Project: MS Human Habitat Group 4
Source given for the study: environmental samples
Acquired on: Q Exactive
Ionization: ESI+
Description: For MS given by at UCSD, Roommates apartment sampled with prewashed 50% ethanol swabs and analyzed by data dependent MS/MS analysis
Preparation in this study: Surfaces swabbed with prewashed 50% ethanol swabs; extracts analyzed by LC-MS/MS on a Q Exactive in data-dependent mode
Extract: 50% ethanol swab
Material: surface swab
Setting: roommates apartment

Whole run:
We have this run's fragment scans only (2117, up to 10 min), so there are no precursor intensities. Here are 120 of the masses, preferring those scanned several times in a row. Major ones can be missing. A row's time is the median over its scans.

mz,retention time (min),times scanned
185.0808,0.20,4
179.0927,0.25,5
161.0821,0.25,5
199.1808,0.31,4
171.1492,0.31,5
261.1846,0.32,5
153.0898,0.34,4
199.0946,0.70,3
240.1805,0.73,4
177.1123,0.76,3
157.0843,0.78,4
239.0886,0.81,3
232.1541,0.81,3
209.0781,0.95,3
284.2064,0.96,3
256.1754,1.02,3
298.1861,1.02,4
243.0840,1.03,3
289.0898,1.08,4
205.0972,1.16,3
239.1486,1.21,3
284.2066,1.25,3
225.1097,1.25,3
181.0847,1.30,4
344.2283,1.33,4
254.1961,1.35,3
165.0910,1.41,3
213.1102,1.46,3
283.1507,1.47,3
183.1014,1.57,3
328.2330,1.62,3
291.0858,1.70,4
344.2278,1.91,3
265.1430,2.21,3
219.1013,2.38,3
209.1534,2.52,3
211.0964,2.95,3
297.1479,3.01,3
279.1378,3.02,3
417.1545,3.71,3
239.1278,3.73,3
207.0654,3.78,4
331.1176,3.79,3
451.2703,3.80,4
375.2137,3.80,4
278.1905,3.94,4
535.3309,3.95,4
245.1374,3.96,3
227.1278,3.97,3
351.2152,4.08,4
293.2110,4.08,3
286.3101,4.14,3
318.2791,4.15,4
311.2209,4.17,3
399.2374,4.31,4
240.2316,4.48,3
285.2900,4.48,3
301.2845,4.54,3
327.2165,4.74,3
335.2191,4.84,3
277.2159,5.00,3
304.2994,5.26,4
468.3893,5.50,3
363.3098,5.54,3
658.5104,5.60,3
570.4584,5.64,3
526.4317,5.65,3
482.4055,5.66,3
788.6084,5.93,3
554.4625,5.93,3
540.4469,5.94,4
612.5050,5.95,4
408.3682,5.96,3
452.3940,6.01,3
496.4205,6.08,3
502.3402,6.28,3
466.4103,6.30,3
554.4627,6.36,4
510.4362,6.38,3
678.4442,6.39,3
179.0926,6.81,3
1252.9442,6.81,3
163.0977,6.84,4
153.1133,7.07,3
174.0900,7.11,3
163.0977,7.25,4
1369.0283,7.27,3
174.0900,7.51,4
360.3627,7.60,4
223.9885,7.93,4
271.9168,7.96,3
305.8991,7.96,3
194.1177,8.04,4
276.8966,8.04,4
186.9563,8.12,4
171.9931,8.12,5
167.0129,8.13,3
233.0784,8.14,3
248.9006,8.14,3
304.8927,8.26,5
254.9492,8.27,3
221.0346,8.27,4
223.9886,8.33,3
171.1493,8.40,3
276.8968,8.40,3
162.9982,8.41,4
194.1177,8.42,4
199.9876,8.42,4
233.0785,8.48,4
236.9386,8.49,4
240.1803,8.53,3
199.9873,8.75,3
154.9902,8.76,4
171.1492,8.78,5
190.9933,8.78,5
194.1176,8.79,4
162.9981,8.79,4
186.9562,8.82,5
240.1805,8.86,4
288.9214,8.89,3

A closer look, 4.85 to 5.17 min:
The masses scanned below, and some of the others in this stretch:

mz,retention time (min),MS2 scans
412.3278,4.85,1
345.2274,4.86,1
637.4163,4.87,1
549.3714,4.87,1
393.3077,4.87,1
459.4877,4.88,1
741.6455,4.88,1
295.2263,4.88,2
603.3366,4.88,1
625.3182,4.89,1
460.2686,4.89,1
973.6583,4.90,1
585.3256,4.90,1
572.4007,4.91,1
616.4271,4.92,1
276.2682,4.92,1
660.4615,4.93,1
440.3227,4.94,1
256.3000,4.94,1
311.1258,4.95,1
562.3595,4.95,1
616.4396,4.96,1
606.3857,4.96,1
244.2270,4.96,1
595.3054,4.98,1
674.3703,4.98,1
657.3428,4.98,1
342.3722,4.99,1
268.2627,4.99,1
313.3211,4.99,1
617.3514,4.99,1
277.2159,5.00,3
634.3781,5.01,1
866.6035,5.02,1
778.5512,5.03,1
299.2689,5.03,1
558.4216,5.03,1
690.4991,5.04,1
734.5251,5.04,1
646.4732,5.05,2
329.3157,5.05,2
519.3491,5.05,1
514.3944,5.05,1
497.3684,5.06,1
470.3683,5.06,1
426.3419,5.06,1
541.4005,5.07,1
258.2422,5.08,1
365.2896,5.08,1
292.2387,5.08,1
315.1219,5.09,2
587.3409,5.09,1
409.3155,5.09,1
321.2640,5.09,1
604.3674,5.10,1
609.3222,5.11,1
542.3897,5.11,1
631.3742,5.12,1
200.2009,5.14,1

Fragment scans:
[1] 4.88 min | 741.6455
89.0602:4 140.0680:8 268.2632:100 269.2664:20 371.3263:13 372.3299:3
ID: Tentative composition C42H85N4O6+. (p = 0.81).
Peaks:
  371.3263: C21H43N2O3+
  268.2632: C17H34NO+

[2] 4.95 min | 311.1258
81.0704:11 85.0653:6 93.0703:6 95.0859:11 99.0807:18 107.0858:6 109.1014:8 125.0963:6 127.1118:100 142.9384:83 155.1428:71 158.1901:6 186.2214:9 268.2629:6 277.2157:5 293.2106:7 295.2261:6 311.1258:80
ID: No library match. No formula scored well. Fragments with one fitting formula: 127.1118 C8H15O+, 125.0963 C8H13O+, 109.1014 C8H13+, 107.0858 C8H11+, 99.0807 C6H11O+, 95.0859 C7H11+, 93.0703 C7H9+, 85.0653 C5H9O+, 81.0704 C6H9+.

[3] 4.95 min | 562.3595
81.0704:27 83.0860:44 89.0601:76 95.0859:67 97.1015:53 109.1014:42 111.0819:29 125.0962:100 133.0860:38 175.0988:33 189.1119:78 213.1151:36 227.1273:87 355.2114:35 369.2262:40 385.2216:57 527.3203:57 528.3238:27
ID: Tentative composition C28H52NO10+. (p = 0.88).
Peaks:
  527.3203: C28H47O9+ (loss of H2O + NH3)
  385.2216: C20H33O7+ (loss of C8H19NO3)
  369.2262: C20H33O6+ (loss of C8H19NO4)
  355.2114: C19H31O6+
  227.1273: C12H19O4+
  213.1151: C14H15NO+•
  189.1119: C9H17O4+
  175.0988: C11H13NO+•
  125.0962: C8H13O+
  109.1014: C8H13+
  97.1015: C7H13+
  95.0859: C7H11+
  89.0601: C4H9O2+
  83.0860: C6H11+
  81.0704: C6H9+

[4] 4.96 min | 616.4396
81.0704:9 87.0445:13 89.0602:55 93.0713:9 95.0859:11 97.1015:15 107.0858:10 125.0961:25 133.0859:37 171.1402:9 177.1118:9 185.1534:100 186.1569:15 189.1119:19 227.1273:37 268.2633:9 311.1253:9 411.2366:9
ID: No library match. No formula scored well. Fragments with one fitting formula: 125.0961 C8H13O+, 107.0858 C8H11+, 97.1015 C7H13+, 95.0859 C7H11+, 89.0602 C4H9O2+, 87.0445 C4H7O2+, 81.0704 C6H9+.

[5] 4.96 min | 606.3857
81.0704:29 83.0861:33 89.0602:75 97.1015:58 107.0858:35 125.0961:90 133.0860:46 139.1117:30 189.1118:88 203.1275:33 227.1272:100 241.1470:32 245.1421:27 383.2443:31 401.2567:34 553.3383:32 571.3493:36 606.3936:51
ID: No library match. Tentative formulas, best first: C30H56NO11+ 0.16. Precursor loses H2O + NH3 to 571.3493. Fragments with one fitting formula: 139.1117 C9H15O+, 125.0961 C8H13O+, 107.0858 C8H11+, 97.1015 C7H13+, 89.0602 C4H9O2+, 83.0861 C6H11+, 81.0704 C6H9+.

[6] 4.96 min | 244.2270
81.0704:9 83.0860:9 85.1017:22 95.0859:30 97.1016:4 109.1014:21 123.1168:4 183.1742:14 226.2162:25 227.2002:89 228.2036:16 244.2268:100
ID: [M+H]+ of C14H29NO2; a weak lead is N-(3-hydroxypropyl)undecanamide, CCCCCCCCCCC(=O)NCCCO or something close to it. (p = 0.52). Likely class: Organonitrogen compounds.
Peaks:
  244.2268: precursor
  227.2002: C14H27O2+ (loss of NH3)
  226.2162: C14H28NO+ (loss of H2O)
  183.1742: C12H23O+ (loss of C2H7NO)
  123.1168: C9H15+
  109.1014: C8H13+
  97.1016: C7H13+ (loss of C7H17NO2)
  95.0859: C7H11+
  85.1017: C6H13+ (loss of C8H17NO2)
  83.0860: C6H11+ (loss of C8H19NO2)
  81.0704: C6H9+

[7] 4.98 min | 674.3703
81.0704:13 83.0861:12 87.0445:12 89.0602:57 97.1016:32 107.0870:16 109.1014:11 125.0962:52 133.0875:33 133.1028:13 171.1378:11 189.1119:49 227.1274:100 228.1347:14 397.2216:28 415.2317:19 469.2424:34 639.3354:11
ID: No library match. No formula scored well. Precursor loses H2O + NH3 to 639.3354. Fragments with one fitting formula: 125.0962 C8H13O+, 109.1014 C8H13+, 97.1016 C7H13+, 89.0602 C4H9O2+, 87.0445 C4H7O2+, 83.0861 C6H11+, 81.0704 C6H9+.

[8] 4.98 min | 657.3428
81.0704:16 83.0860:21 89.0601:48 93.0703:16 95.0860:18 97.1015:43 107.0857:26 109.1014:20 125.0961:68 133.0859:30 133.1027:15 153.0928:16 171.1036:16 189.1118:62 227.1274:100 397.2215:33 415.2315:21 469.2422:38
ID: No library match. No formula scored well. Fragments with one fitting formula: 125.0961 C8H13O+, 109.1014 C8H13+, 107.0857 C8H11+, 97.1015 C7H13+, 95.0860 C7H11+, 93.0703 C7H9+, 89.0601 C4H9O2+, 83.0860 C6H11+, 81.0704 C6H9+.

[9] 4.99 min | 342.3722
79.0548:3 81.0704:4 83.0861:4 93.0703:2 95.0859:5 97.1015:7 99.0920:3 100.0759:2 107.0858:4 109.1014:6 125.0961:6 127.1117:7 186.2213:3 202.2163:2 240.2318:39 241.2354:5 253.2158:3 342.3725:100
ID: Tentative composition C22H48NO+.

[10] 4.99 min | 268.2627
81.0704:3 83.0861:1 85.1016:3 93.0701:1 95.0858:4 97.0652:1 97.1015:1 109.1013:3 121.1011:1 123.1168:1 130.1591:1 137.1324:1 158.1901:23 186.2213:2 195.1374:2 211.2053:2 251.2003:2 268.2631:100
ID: Tentative composition C17H34NO+. (p = 0.63).
Peaks:
  268.2631: precursor
  211.2053: C14H27O+ (loss of C3H7N)
  186.2213: C12H28N+ (loss of C5H6O)
  158.1901: C10H24N+ (loss of C7H10O)
  137.1324: C10H17+ (loss of C7H17NO)
  130.1591: C8H20N+ (loss of C9H14O)
  123.1168: C9H15+ (loss of C8H19NO)
  121.1011: C9H13+
  109.1013: C8H13+ (loss of C9H21NO)
  97.1015: C7H13+ (loss of C10H21NO)
  97.0652: C6H9O+ (loss of C11H25N)
  95.0858: C7H11+ (loss of C10H23NO)
  93.0701: C7H9+
  85.1016: C6H13+ (loss of C11H21NO)
  83.0861: C6H11+ (loss of C11H23NO)
  81.0704: C6H9+ (loss of C11H25NO)

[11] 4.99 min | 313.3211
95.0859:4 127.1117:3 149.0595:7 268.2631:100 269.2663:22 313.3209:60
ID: [M+H]+ of C19H40N2O; probably N-[3-(dimethylamino)propyl]tetradecanamide, CCCCCCCCCCCCCC(=O)NCCCN(C)C or a near isomer. (p = 0.80). Likely class: Fatty Acyls.
Peaks:
  313.3209: precursor
  268.2631: C17H34NO+ (loss of C2H7N)
  95.0859: C7H11+

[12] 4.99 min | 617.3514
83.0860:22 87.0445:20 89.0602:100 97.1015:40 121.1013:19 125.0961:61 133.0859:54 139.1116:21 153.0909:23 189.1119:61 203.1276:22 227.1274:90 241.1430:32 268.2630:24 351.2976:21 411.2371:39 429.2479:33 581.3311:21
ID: Tentative composition C31H53O12+.
Peaks:
  581.3311: C31H49O10+ (loss of 2 H2O)
  429.2479: C22H37O8+ (loss of C9H16O4)
  411.2371: C22H35O7+
  241.1430: C13H21O4+
  227.1274: C12H19O4+
  203.1276: C10H19O4+
  189.1119: C9H17O4+
  153.0909: C9H13O2+
  139.1116: C9H15O+
  125.0961: C8H13O+
  121.1013: C9H13+
  97.1015: C7H13+
  89.0602: C4H9O2+
  87.0445: C4H7O2+
  83.0860: C6H11+

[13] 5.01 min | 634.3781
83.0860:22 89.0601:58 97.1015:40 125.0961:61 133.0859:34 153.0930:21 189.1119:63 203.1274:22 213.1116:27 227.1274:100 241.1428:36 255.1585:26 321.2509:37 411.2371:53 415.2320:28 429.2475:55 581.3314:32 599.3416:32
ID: Tentative composition C31H56NO12+. (p = 0.86).
Peaks:
  599.3416: C31H51O11+ (loss of H2O + NH3)
  581.3314: C31H49O10+ (loss of 2 H2O + NH3)
  429.2475: C22H37O8+
  415.2320: C21H35O8+
  411.2371: C22H35O7+
  255.1585: C14H23O4+
  241.1428: C13H21O4+
  227.1274: C12H19O4+
  213.1116: C11H17O4+
  203.1274: C10H19O4+
  189.1119: C9H17O4+
  125.0961: C8H13O+
  97.1015: C7H13+
  89.0601: C4H9O2+
  83.0860: C6H11+

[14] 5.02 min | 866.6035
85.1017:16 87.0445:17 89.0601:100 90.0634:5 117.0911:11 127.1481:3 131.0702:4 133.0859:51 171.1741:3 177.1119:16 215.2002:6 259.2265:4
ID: [M+NH4]+ of C41H84O17; a weak lead is CCCCCCCCCOCCOCCOCCOCCOCCOCCOCCOCCOCCOCCOCCOCCOCCOCCOCCOCCO or something close to it. (p = 0.51).
Ranked candidates for C41H84O17 [M+NH4]+:
  41% CCCCCCCCCOCCOCCOCCOCCOCCOCCOCCOCCOCCOCCOCCOCCOCCOCCOCCOCCO
  59% something else
Peaks:
  215.2002: C13H27O2+
  177.1119: C8H17O4+
  131.0702: C6H11O3+
  117.0911: C6H13O2+
  89.0601: C4H9O2+
  87.0445: C4H7O2+
  85.1017: C6H13+

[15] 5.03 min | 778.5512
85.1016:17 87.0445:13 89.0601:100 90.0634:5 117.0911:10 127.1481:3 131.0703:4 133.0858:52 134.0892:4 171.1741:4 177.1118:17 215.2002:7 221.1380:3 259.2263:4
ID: [M+NH4]+ of C37H76O15; a weak lead is CCCCCCCCCOCCOCCOCCOCCOCCOCCOCCOCCOCCOCCOCCOCCOCCOCCO or something close to it. (p = 0.51).
Ranked candidates for C37H76O15 [M+NH4]+:
  38% CCCCCCCCCOCCOCCOCCOCCOCCOCCOCCOCCOCCOCCOCCOCCOCCOCCO
  62% something else
Peaks:
  259.2263: C15H31O3+
  215.2002: C13H27O2+
  177.1118: C8H17O4+
  171.1741: C11H23O+
  131.0703: C6H11O3+
  117.0911: C6H13O2+
  89.0601: C4H9O2+
  87.0445: C4H7O2+
  85.1016: C6H13+

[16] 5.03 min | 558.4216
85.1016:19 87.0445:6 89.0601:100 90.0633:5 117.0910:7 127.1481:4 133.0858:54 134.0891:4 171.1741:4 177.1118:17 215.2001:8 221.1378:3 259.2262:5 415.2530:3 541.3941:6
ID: Tentatively CCCCCCCCCOCCOCCOCCOCCOCCOCCOCCOCCOCCO (C27H56O10, [M+NH4]+). (p = 0.70). Likely class: Organooxygen compounds.
Ranked candidates for C27H56O10 [M+NH4]+:
  70% CCCCCCCCCOCCOCCOCCOCCOCCOCCOCCOCCOCCO
  30% something else
Peaks:
  541.3941: C27H57O10+ (loss of NH3)
  259.2262: C15H31O3+
  215.2001: C13H27O2+
  177.1118: C8H17O4+
  171.1741: C11H23O+
  117.0910: C6H13O2+
  89.0601: C4H9O2+
  87.0445: C4H7O2+
  85.1016: C6H13+

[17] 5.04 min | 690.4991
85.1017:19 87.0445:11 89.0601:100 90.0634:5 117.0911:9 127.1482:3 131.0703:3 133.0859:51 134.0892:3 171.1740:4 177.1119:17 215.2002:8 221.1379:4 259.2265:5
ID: Tentatively CCCCCCCCCOCCOCCOCCOCCOCCOCCOCCOCCOCCOCCOCCOCCO (C33H68O13, [M+NH4]+). (p = 0.52). Likely class: Organooxygen compounds.
Ranked candidates for C33H68O13 [M+NH4]+:
  52% CCCCCCCCCOCCOCCOCCOCCOCCOCCOCCOCCOCCOCCOCCOCCO
  48% something else
Peaks:
  259.2265: C15H31O3+
  215.2002: C13H27O2+
  177.1119: C8H17O4+
  117.0911: C6H13O2+
  89.0601: C4H9O2+
  87.0445: C4H7O2+
  85.1017: C6H13+

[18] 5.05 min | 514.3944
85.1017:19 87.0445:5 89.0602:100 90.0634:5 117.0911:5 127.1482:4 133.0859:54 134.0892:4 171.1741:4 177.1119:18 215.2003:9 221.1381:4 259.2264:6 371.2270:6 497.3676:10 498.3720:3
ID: Tentatively CCCCCCCCCOCCOCCOCCOCCOCCOCCOCCOCCO (C25H52O9, [M+NH4]+). (p = 0.65). Likely class: Organooxygen compounds.
Ranked candidates for C25H52O9 [M+NH4]+:
  65% CCCCCCCCCOCCOCCOCCOCCOCCOCCOCCOCCO
  35% something else
Peaks:
  497.3676: C25H53O9+ (loss of NH3)
  371.2270: C16H35O9+ (loss of C9H21N)
  259.2264: C15H31O3+
  215.2003: C13H27O2+
  177.1119: C8H17O4+
  171.1741: C11H23O+
  117.0911: C6H13O2+
  89.0602: C4H9O2+
  87.0445: C4H7O2+
  85.1017: C6H13+

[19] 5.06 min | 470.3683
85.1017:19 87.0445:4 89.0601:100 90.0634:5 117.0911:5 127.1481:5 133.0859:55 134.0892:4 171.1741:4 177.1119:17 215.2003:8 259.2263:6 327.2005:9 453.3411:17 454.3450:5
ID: Tentatively CCCCCCCCCOCCOCCOCCOCCOCCOCCOCCO (C23H48O8, [M+NH4]+). (p = 0.62). Likely class: Organooxygen compounds.
Ranked candidates for C23H48O8 [M+NH4]+:
  62% CCCCCCCCCOCCOCCOCCOCCOCCOCCOCCO
  38% something else
Peaks:
  453.3411: C23H49O8+ (loss of NH3)
  327.2005: C14H31O8+ (loss of C9H21N)
  215.2003: C13H27O2+
  177.1119: C8H17O4+
  171.1741: C11H23O+
  127.1481: C9H19+
  117.0911: C6H13O2+
  89.0601: C4H9O2+
  85.1017: C6H13+

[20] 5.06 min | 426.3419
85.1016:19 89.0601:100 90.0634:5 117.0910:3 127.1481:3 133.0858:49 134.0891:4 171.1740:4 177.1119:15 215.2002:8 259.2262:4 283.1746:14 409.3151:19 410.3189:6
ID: Tentatively CCCCCCCCCOCCOCCOCCOCCOCCOCCO (C21H44O7, [M+NH4]+). (p = 0.66). Likely class: Organooxygen compounds.
Ranked candidates for C21H44O7 [M+NH4]+:
  66% CCCCCCCCCOCCOCCOCCOCCOCCOCCO
  34% something else
Peaks:
  409.3151: C21H45O7+ (loss of NH3)
  283.1746: C12H27O7+ (loss of C9H21N)
  215.2002: C13H27O2+
  177.1119: C8H17O4+
  171.1740: C11H23O+
  89.0601: C4H9O2+
  85.1016: C6H13+

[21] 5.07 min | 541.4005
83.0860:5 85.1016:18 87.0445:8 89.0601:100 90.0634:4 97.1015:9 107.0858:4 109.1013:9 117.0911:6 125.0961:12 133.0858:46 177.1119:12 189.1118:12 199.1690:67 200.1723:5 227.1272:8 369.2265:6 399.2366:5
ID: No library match. No formula scored well. Fragments with one fitting formula: 125.0961 C8H13O+, 117.0911 C6H13O2+, 109.1013 C8H13+, 97.1015 C7H13+, 89.0601 C4H9O2+, 87.0445 C4H7O2+, 85.1016 C6H13+.

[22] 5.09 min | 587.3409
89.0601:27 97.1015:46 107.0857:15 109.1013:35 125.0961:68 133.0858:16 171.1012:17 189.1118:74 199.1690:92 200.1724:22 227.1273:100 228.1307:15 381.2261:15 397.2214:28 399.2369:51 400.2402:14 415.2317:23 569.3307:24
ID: Tentative composition C30H51O11+.
Peaks:
  569.3307: C30H49O10+ (loss of H2O)
  415.2317: C21H35O8+ (loss of C9H16O3)
  399.2369: C21H35O7+ (loss of C9H16O4)
  397.2214: C21H33O7+ (loss of C9H18O4)
  381.2261: C21H33O6+
  227.1273: C12H19O4+
  199.1690: C12H23O2+
  189.1118: C9H17O4+
  171.1012: C9H15O3+
  125.0961: C8H13O+
  109.1013: C8H13+
  107.0857: C8H11+
  97.1015: C7H13+
  89.0601: C4H9O2+

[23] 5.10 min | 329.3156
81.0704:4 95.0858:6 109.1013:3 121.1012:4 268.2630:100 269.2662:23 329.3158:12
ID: [M+H]+ of C19H40N2O2; a weak lead is N,N-dimethyl-3-(tetradecanoylamino)propan-1-amine oxide, CCCCCCCCCCCCCC(=O)NCCC[N+](C)(C)[O-] or something close to it. (p = 0.60). Likely class: Fatty Acyls.
Peaks:
  329.3158: precursor
  268.2630: C17H34NO+ (loss of C2H7NO)
  95.0858: C7H11+
  81.0704: C6H9+

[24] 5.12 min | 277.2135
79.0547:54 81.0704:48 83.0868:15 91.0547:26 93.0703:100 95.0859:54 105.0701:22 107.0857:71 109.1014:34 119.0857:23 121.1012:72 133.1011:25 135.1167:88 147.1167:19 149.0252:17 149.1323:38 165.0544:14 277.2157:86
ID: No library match. Tentative formulas, best first: C16H30NaO2+ 0.10. Fragments with one fitting formula: 109.1014 C8H13+, 95.0859 C7H11+, 81.0704 C6H9+.

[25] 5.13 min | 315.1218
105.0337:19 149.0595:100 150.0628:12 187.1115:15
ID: [M+H]+ of C18H18O5; probably Diethylene glycol dibenzoate, O=C(OCCOCCOC(=O)c1ccccc1)c1ccccc1 or a near isomer. (p = 0.88).
Ranked candidates for C18H18O5 [M+H]+:
  42% Diethylene glycol dibenzoate, O=C(OCCOCCOC(=O)c1ccccc1)c1ccccc1
  58% something else
Peaks:
  187.1115: C13H15O+ (loss of C5H4O4)
  149.0595: C9H9O2+ (loss of C9H10O3)
  105.0337: C7H5O+

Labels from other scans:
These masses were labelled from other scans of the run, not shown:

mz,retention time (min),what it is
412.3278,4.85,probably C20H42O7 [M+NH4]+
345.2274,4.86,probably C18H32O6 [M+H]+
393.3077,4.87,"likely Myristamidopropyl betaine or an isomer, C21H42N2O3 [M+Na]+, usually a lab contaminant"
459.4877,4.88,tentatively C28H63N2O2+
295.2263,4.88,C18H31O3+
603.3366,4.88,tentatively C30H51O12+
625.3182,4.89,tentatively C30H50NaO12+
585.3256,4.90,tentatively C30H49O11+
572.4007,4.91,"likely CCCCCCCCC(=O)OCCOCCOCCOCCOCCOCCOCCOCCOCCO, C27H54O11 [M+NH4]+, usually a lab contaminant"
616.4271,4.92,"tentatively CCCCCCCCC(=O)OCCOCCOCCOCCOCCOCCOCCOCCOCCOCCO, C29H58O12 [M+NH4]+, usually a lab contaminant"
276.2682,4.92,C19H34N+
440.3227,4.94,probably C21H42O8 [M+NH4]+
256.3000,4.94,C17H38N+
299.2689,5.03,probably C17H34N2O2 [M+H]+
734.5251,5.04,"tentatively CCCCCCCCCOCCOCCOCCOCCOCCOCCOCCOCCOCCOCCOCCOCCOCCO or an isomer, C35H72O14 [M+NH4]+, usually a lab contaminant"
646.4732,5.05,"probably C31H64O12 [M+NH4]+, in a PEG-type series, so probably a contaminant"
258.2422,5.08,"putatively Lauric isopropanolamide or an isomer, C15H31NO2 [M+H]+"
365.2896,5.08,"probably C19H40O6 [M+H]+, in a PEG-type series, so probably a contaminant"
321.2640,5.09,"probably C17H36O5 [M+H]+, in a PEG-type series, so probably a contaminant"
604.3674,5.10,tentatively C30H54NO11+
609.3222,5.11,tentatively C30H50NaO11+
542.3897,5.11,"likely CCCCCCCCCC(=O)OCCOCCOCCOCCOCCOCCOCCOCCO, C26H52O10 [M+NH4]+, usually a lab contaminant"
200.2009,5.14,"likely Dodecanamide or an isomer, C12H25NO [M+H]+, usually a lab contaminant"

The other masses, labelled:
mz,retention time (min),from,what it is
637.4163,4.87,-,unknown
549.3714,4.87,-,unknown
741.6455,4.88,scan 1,tentatively C42H85N4O6+
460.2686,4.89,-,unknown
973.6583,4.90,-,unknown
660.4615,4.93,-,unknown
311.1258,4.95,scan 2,unknown
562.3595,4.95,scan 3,tentatively C28H52NO10+
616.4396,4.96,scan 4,unknown
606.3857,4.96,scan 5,unknown
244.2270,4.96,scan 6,"tentatively N-(3-hydroxypropyl)undecanamide or an isomer, C14H29NO2 [M+H]+"
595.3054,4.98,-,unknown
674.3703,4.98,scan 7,unknown
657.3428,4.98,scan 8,unknown
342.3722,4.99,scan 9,tentatively C22H48NO+
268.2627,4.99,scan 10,tentatively C17H34NO+
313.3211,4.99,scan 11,"likely N-[3-(dimethylamino)propyl]tetradecanamide or an isomer, C19H40N2O [M+H]+, usually a lab contaminant"
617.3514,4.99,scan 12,tentatively C31H53O12+
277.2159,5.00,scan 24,unknown
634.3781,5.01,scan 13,tentatively C31H56NO12+
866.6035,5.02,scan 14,"tentatively CCCCCCCCCOCCOCCOCCOCCOCCOCCOCCOCCOCCOCCOCCOCCOCCOCCOCCOCCO or an isomer, C41H84O17 [M+NH4]+, usually a lab contaminant"
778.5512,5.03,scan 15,"tentatively CCCCCCCCCOCCOCCOCCOCCOCCOCCOCCOCCOCCOCCOCCOCCOCCOCCO or an isomer, C37H76O15 [M+NH4]+, usually a lab contaminant"
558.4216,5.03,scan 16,"tentatively CCCCCCCCCOCCOCCOCCOCCOCCOCCOCCOCCOCCO, C27H56O10 [M+NH4]+, usually a lab contaminant"
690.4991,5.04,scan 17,"tentatively CCCCCCCCCOCCOCCOCCOCCOCCOCCOCCOCCOCCOCCOCCOCCO, C33H68O13 [M+NH4]+, usually a lab contaminant"
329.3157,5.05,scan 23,"tentatively N,N-dimethyl-3-(tetradecanoylamino)propan-1-amine oxide or an isomer, C19H40N2O2 [M+H]+, usually a lab contaminant"
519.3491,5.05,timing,"probably [M+Na]+ of the molecule that gives 514.3944 (tentatively CCCCCCCCCOCCOCCOCCOCCOCCOCCOCCOCCO), usually a lab contaminant"
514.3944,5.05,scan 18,"tentatively CCCCCCCCCOCCOCCOCCOCCOCCOCCOCCOCCO, C25H52O9 [M+NH4]+, usually a lab contaminant"
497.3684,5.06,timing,"probably [M+H]+ of the molecule that gives 514.3944 (tentatively CCCCCCCCCOCCOCCOCCOCCOCCOCCOCCOCCO), usually a lab contaminant"
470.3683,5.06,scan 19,"tentatively CCCCCCCCCOCCOCCOCCOCCOCCOCCOCCO, C23H48O8 [M+NH4]+, usually a lab contaminant"
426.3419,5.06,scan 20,"tentatively CCCCCCCCCOCCOCCOCCOCCOCCOCCO, C21H44O7 [M+NH4]+, usually a lab contaminant"
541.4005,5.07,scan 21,unknown
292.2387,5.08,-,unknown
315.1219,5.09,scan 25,"likely Diethylene glycol dibenzoate or an isomer, C18H18O5 [M+H]+, usually a lab contaminant"
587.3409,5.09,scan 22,tentatively C30H51O11+
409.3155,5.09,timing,"probably [M+H]+ of the molecule that gives 426.3419 (tentatively CCCCCCCCCOCCOCCOCCOCCOCCOCCO), usually a lab contaminant"
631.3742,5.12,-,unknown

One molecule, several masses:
- At 5.05 min, 3 masses probably come from one molecule, tentatively CCCCCCCCCOCCOCCOCCOCCOCCOCCOCCOCCO (C25H52O9), usually a lab contaminant: 514.3944 [M+NH4]+, 497.3684 [M+H]+ and 519.3491 [M+Na]+.
- At 5.06 min, 2 masses probably come from one molecule, tentatively CCCCCCCCCOCCOCCOCCOCCOCCOCCO (C21H44O7), usually a lab contaminant: 426.3419 [M+NH4]+ and 409.3155 [M+H]+.